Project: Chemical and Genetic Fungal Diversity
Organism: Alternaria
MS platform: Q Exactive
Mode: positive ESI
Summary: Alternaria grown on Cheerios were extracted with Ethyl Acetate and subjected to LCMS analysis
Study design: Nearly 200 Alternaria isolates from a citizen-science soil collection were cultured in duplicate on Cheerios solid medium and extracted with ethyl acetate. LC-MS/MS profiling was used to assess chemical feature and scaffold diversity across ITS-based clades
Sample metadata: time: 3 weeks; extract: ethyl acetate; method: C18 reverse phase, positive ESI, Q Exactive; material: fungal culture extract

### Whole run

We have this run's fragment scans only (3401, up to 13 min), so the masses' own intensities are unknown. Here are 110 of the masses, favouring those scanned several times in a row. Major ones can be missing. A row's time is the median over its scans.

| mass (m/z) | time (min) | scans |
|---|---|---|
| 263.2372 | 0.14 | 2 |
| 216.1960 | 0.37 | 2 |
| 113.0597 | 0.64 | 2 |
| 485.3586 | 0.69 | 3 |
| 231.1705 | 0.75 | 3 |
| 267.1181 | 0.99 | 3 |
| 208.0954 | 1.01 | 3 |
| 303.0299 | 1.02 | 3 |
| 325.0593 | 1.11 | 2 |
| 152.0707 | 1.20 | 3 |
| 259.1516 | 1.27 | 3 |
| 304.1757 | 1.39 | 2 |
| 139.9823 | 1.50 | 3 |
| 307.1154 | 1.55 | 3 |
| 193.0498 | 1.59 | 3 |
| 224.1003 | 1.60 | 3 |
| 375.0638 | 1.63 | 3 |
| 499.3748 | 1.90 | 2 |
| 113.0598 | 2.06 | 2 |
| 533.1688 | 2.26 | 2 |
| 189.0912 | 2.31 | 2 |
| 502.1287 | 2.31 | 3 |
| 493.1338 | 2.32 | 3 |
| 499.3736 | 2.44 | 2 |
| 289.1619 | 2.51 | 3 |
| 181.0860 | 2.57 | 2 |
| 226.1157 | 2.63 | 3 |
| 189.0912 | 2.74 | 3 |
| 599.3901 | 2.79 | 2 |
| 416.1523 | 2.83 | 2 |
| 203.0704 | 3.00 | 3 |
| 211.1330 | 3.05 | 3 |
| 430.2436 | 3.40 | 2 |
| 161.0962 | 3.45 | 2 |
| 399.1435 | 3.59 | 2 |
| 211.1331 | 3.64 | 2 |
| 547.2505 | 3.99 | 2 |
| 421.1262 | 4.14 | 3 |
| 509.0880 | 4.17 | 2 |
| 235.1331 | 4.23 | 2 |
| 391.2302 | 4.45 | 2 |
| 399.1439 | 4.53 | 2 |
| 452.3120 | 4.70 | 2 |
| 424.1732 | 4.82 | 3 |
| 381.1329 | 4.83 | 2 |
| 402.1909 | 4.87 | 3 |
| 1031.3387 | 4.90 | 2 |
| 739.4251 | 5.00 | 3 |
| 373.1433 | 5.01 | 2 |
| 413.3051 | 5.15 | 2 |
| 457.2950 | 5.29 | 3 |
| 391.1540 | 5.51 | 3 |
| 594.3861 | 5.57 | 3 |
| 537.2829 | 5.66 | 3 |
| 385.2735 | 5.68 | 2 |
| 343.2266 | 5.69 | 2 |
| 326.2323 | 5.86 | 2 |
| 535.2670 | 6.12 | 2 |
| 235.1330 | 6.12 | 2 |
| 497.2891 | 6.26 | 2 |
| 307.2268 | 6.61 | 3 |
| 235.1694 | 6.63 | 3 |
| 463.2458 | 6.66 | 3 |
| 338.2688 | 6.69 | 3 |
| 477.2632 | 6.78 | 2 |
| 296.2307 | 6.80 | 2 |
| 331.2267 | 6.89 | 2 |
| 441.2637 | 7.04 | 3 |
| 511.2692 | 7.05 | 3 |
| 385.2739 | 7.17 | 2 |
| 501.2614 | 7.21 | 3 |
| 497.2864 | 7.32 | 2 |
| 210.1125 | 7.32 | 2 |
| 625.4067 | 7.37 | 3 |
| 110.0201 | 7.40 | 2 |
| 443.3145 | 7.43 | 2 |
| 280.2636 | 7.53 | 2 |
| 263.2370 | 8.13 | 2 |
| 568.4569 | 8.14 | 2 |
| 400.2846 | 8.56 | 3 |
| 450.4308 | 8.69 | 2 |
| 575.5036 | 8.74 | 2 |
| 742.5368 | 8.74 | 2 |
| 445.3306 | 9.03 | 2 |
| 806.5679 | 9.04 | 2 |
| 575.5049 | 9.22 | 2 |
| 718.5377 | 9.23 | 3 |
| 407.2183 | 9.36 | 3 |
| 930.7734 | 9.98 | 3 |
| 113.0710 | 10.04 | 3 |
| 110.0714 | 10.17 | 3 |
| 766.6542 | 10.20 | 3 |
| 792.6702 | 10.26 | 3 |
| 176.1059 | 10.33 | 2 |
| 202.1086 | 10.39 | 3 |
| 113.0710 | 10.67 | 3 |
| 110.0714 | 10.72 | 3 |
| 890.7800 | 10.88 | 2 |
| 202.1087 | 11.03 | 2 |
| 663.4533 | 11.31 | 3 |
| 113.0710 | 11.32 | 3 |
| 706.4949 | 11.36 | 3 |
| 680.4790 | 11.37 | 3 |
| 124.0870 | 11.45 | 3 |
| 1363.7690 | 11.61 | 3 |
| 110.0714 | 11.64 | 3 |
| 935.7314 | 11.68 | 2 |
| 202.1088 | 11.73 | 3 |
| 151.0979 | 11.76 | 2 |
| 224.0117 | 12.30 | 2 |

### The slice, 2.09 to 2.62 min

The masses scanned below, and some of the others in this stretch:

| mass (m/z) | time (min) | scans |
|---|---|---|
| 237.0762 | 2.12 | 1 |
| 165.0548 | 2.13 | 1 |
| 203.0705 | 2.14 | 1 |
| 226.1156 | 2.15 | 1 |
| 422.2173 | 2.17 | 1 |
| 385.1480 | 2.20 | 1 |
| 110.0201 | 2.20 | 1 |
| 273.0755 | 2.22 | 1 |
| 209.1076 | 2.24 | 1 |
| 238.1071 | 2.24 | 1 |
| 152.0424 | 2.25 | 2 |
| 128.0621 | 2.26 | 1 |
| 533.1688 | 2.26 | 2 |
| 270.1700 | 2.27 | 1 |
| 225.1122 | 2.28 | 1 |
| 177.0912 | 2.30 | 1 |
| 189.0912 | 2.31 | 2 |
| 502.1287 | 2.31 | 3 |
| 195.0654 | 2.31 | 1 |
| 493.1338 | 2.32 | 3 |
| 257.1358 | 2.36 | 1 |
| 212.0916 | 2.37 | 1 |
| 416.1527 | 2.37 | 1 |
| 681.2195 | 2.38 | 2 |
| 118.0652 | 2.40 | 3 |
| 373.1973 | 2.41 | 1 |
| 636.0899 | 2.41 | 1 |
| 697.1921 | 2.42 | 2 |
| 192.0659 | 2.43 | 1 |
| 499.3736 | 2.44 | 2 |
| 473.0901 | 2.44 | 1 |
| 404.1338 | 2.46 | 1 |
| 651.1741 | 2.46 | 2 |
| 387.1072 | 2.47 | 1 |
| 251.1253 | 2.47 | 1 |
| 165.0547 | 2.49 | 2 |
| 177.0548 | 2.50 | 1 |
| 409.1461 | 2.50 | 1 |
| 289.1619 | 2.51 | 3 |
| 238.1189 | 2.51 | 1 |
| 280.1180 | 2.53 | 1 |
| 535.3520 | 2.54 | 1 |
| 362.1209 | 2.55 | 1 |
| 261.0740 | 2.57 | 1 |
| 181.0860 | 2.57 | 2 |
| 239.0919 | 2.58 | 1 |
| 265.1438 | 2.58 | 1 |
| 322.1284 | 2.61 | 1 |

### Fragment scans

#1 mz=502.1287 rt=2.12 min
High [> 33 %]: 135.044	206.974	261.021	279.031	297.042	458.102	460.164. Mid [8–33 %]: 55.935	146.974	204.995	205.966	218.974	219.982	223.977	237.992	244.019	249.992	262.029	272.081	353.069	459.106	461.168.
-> Probably not a sample metabolite as such: iron adduct ion, FeC16H34N2O10S+.

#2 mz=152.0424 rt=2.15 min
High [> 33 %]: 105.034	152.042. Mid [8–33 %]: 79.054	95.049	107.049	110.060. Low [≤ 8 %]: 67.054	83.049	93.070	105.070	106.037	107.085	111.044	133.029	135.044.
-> Fragments with one fitting formula: 83.049 C5H7O+. Formula: undetermined. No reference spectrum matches.

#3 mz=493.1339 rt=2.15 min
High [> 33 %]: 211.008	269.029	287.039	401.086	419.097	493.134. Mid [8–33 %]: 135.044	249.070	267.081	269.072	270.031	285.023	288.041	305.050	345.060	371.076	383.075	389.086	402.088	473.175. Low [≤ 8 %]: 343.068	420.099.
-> Precursor ion composition C23H25O12+; no structure assigned.
Annotated peaks: 135.044 C8H7O2+; 211.008 C5H7O9+; 267.081 C20H11O+; 269.029 C11H9O8+; 285.023 C11H9O9+; 287.039 C11H11O9+; 305.050 C11H13O10+; 345.060 C17H13O8+; 371.076 C19H15O8+; 383.075 C20H15O8+; 389.086 C19H17O9+; 401.086 C20H17O9+ (C3H8O3 lost); 419.097 C20H19O10+ (C3H6O2 lost); 493.134 precursor

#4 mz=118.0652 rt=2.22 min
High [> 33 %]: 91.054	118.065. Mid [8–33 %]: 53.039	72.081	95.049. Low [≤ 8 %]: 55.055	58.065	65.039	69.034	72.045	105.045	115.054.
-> Composition C8H8N+; not identified further.
Annotated peaks: 53.039 C4H5+ (C4H3N lost); 65.039 C5H5+ (C3H3N lost); 91.054 C7H7+ (HCN lost); 118.065 precursor

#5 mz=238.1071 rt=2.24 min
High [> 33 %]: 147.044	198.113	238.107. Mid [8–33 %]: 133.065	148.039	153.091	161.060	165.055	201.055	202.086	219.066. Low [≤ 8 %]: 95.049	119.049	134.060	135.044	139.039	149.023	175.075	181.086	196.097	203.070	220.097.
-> Tentative composition C12H16NO4+.
Annotated peaks: 95.049 C6H7O+; 119.049 C8H7O+; 133.065 C9H9O+; 134.060 C8H8NO+; 135.044 C8H7O2+; 139.039 C7H7O3+ (C5H9NO lost); 147.044 C9H7O2+ (C3H9NO2 lost); 148.039 C8H6NO2+ (C4H10O2 lost); 149.023 C8H5O3+ (C4H11NO lost); 153.091 C9H13O2+ (C3H3NO2 lost); 161.060 C10H9O2+ (C2H7NO2 lost); 165.055 C9H9O3+ (C3H7NO lost); 175.075 C11H11O2+ (CH5NO2 lost); 181.086 C10H13O3+ (C2H3NO lost); 196.097 C10H14NO3+ (C2H2O lost); 202.086 C12H12NO2+ (2 H2O lost); 203.070 C12H11O3+ (H2O + NH3 lost); 220.097 C12H14NO3+ (H2O lost); 238.107 precursor

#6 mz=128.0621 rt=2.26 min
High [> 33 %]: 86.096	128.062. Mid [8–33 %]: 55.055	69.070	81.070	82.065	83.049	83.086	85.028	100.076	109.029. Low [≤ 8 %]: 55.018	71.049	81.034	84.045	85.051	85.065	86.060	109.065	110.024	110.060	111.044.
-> Formula: undetermined. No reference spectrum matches.

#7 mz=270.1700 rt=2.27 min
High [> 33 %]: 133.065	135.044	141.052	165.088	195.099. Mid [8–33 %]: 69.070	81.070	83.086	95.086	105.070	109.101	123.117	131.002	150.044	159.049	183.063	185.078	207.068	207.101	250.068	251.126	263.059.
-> Tentative composition C14H24NO4+.

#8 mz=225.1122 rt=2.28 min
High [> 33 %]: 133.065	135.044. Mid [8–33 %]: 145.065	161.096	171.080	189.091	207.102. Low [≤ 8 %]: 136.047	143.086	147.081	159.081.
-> Composition C12H17O4+; not identified further.
Annotated peaks: 133.065 C9H9O+ (C3H8O3 lost); 135.044 C8H7O2+ (C4H10O2 lost); 143.086 C11H11+; 145.065 C10H9O+; 147.081 C10H11O+ (C2H6O3 lost); 161.096 C11H13O+ (CH2O2 + H2O lost); 171.080 C12H11O+ (3 H2O lost); 189.091 C12H13O2+ (2 H2O lost); 207.102 C12H15O3+ (H2O lost)

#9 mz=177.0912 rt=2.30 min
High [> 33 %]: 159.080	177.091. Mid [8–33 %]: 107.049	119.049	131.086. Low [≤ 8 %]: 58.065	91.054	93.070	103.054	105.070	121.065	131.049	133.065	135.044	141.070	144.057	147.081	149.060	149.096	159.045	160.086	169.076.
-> Ion C11H13O2+, likely [M+H]+ of C11H12O2; structure open.
Annotated peaks: 91.054 C7H7+ (C4H6O2 lost); 103.054 C8H7+ (C3H6O2 lost); 105.070 C8H9+ (C3H4O2 lost); 107.049 C7H7O+ (C4H6O lost); 119.049 C8H7O+ (C3H6O lost); 121.065 C8H9O+ (C3H4O lost); 131.049 C9H7O+ (C2H6O lost); 131.086 C10H11+ (CH2O2 lost); 133.065 C9H9O+ (C2H4O lost); 135.044 C8H7O2+ (C3H6 lost); 149.060 C9H9O2+ (C2H4 lost); 149.096 C10H13O+ (CO lost); 159.080 C11H11O+ (H2O lost); 177.091 precursor

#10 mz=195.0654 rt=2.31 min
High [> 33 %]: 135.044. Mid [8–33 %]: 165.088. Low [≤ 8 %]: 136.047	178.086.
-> Ion C10H11O4+, likely [M+H]+ of C10H10O4; structure open.
Candidates for C10H10O4 [M+H]+, with the chance of each: 0.43 Piperonyl acetate, CC(=O)OCc1ccc2c(c1)OCO2; 0.03 3-deoxoisoochracinic acid, O=C(O)CC1OCc2c(O)cccc21; 0.03 3-(1,3-benzodioxol-5-yl)propanoic acid, O=C(O)CCc1ccc2c(c1)OCO2; 0.51 none of these
Annotated peaks: 135.044 C8H7O2+ (C2H4O2 lost)

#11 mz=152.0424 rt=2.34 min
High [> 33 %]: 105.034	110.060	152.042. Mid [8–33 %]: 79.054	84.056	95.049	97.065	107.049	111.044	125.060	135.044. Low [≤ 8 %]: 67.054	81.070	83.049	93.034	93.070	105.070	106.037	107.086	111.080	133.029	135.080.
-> Fragments with one fitting formula: 97.065 C6H9O+, 84.056 C3H6N3+, 83.049 C5H7O+, 81.070 C6H9+. Formula: undetermined. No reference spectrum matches.

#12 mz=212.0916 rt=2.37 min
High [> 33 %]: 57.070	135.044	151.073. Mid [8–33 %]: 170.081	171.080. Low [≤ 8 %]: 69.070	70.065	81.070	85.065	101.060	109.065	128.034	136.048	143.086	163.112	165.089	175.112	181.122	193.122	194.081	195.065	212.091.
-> Elutes with scan 10, and the two masses fit one molecule, C10H10O4, as [M+H]+ there and [M+NH4]+ here. So this ion is probably C10H14NO4+.
Candidates for C10H10O4 [M+NH4]+, with the chance of each: 0.14 Piperonyl acetate, CC(=O)OCc1ccc2c(c1)OCO2; 0.86 none of these
Annotated peaks: 57.070 C4H9+; 69.070 C5H9+; 81.070 C6H9+; 85.065 C5H9O+; 135.044 C8H7O2+ (C2H7NO2 lost); 170.081 C8H12NO3+ (C2H2O lost); 195.065 C10H11O4+ (NH3 lost); 212.091 precursor

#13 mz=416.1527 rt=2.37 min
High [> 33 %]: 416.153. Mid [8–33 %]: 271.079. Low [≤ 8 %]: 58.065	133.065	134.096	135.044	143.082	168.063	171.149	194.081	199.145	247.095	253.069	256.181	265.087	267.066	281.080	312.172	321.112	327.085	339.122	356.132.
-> Neutral losses: C2H4O2 to 356.132. Fragments with one fitting formula: 171.149 C9H19N2O+, 143.082 C6H11N2O2+, 134.096 C9H12N+, 58.065 C3H8N+. Formula: undetermined. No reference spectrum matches.

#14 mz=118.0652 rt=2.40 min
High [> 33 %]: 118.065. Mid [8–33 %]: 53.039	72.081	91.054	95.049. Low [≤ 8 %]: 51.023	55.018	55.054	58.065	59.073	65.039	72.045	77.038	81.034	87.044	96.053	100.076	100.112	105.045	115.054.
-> Composition C8H8N+; not identified further.

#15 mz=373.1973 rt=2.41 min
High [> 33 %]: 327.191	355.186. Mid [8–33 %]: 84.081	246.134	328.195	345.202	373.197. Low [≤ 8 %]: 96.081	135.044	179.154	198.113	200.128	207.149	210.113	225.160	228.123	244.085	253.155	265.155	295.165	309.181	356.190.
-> Ion C17H29N2O7+, likely [M+H]+ of C17H28N2O7; structure open.
Annotated peaks: 84.081 C5H10N+; 135.044 C8H7O2+; 179.154 C11H19N2+; 210.113 C11H16NO3+; 225.160 C12H21N2O2+; 228.123 C11H18NO4+; 246.134 C11H20NO5+; 265.155 C14H21N2O3+; 327.191 C16H27N2O5+ (CH2O2 lost); 345.202 C16H29N2O6+ (CO lost); 355.186 C17H27N2O6+ (H2O lost); 373.197 precursor

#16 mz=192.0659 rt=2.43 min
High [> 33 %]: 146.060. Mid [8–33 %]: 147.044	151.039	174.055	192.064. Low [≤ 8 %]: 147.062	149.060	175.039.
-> [M+H]+ of C10H9NO3, probably (2-oxo-2,3-dihydro-1H-indol-3-yl)acetic acid, O=C(O)CC1C(O)=Nc2ccccc21. Likely class: Indoles and derivatives.
Candidates for C10H9NO3 [M+H]+, with the chance of each: 0.74 (2-oxo-2,3-dihydro-1H-indol-3-yl)acetic acid, O=C(O)CC1C(O)=Nc2ccccc21; 0.03 4-hydroxy-1,2-dihydroquinoline-2-carboxylic acid, O=C(O)C1C=C(O)c2ccccc2N1; 0.23 none of these
Annotated peaks: 146.060 C9H8NO+ (CH2O2 lost); 147.044 C9H7O2+ (CH3NO lost); 151.039 C8H7O3+ (C2H3N lost); 174.055 C10H8NO2+ (H2O lost); 175.039 C10H7O3+ (NH3 lost); 192.064 precursor

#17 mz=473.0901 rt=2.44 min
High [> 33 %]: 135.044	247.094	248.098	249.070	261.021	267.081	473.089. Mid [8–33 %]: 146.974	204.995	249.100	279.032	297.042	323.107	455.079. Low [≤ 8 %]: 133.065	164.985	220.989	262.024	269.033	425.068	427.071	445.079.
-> Probably not a sample metabolite as such: calcium adduct ion, CaC17H25N2O9S+.

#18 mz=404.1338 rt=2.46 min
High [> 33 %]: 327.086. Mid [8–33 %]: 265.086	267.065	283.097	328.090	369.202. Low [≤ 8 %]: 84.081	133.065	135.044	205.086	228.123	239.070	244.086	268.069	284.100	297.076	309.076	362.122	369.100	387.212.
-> Ion C20H22NO8+, likely [M+NH4]+ of C20H18O8; structure open.
Annotated peaks: 135.044 C8H7O2+; 265.086 C17H13O3+; 267.065 C16H11O4+; 283.097 C17H15O4+; 309.076 C18H13O5+; 327.086 C18H15O6+ (C2H7NO2 lost)

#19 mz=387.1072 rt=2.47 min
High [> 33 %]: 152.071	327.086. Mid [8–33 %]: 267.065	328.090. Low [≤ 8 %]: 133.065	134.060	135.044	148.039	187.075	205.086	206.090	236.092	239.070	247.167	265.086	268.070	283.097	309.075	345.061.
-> Appears at about the same time as scan 18, and the two masses fit one molecule, C20H18O8, as [M+NH4]+ there and [M+H]+ here. That would make the ion C20H19O8+.
Annotated peaks: 135.044 C8H7O2+; 267.065 C16H11O4+; 283.097 C17H15O4+; 327.086 C18H15O6+ (C2H4O2 lost)

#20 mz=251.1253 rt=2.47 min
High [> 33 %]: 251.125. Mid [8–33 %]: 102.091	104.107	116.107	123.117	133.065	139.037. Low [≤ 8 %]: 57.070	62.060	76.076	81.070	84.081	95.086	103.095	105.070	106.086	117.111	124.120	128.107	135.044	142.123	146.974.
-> Tentative composition C12H20NaO4+. Another ion of the same compound would help confirm this.

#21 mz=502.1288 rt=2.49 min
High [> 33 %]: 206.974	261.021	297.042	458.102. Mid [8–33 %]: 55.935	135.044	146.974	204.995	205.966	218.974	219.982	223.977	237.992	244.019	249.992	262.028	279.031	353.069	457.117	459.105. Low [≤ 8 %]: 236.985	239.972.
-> Probably not a sample metabolite as such: iron adduct ion, FeC16H34N2O10S+.

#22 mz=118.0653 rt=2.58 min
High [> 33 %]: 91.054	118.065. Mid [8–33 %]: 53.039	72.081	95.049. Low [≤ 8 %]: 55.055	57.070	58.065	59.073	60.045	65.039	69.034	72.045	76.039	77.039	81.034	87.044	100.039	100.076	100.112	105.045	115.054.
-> Tentative composition C8H8N+. Likely class: Benzene and substituted derivatives.
Annotated peaks: 53.039 C4H5+ (C4H3N lost); 91.054 C7H7+ (HCN lost); 118.065 precursor

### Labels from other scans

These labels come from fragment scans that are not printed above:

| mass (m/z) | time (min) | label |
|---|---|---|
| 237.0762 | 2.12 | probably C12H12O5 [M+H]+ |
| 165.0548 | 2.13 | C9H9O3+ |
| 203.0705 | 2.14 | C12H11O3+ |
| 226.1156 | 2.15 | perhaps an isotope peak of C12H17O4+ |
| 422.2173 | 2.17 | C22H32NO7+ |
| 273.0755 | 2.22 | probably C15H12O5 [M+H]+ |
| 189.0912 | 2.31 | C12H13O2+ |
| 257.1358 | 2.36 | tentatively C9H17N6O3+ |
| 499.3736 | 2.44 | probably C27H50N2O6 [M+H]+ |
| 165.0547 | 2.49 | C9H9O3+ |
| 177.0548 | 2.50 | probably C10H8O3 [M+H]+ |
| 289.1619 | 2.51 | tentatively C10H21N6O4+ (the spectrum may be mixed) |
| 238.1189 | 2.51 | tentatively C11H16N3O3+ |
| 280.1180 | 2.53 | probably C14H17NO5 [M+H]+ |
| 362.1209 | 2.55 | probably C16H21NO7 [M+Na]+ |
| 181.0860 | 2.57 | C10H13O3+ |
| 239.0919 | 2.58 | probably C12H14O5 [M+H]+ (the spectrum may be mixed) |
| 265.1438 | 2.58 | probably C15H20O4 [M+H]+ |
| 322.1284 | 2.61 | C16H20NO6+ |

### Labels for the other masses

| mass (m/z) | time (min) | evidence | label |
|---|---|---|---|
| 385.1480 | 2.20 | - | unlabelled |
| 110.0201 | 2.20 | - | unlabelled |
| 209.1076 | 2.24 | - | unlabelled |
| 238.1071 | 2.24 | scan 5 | tentatively C12H16NO4+ |
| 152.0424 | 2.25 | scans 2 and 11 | unlabelled |
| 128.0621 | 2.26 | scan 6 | unlabelled |
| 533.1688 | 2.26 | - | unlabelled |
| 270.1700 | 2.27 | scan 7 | tentatively C14H24NO4+ |
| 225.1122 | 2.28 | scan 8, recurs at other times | C12H17O4+ (perhaps background, or a peak's tail) |
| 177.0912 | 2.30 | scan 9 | probably C11H12O2 [M+H]+ |
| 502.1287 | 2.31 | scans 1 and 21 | probably an iron adduct ion |
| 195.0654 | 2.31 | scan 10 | probably C10H10O4 [M+H]+ |
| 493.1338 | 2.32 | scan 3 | C23H25O12+ |
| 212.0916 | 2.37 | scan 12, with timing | probably [M+NH4]+ of the molecule that gives 195.0654 (C10H10O4) |
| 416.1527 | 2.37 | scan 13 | unlabelled |
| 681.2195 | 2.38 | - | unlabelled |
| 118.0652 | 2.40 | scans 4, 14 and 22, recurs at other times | C8H8N+ (perhaps background, or a peak's tail) |
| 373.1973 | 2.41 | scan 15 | probably C17H28N2O7 [M+H]+ |
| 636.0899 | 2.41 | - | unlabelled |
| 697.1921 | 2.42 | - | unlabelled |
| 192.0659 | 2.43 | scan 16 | likely (2-oxo-2,3-dihydro-1H-indol-3-yl)acetic acid, C10H9NO3 [M+H]+ |
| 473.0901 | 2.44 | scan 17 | probably a calcium adduct ion |
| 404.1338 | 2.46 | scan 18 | probably C20H18O8 [M+NH4]+ |
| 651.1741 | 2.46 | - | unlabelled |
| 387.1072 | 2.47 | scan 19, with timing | probably [M+H]+ of the molecule that gives 404.1338 (C20H18O8) |
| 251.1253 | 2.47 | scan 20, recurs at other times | tentatively C12H20NaO4+ (perhaps background, or a peak's tail) |
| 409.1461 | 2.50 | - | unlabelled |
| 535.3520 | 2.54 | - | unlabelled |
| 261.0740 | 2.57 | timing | probably [M+Na]+ of the molecule that gives 239.0919 (C12H14O5) |

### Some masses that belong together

- At 2.31 min, 2 masses probably come from one molecule, C10H10O4: 195.0654 [M+H]+ and 212.0916 [M+NH4]+.
- At 2.46 min, 2 masses probably come from one molecule, C20H18O8: 404.1338 [M+NH4]+ and 387.1072 [M+H]+.
- At 2.58 min, 2 masses probably come from one molecule, C12H14O5: 239.0919 [M+H]+ and 261.0740 [M+Na]+.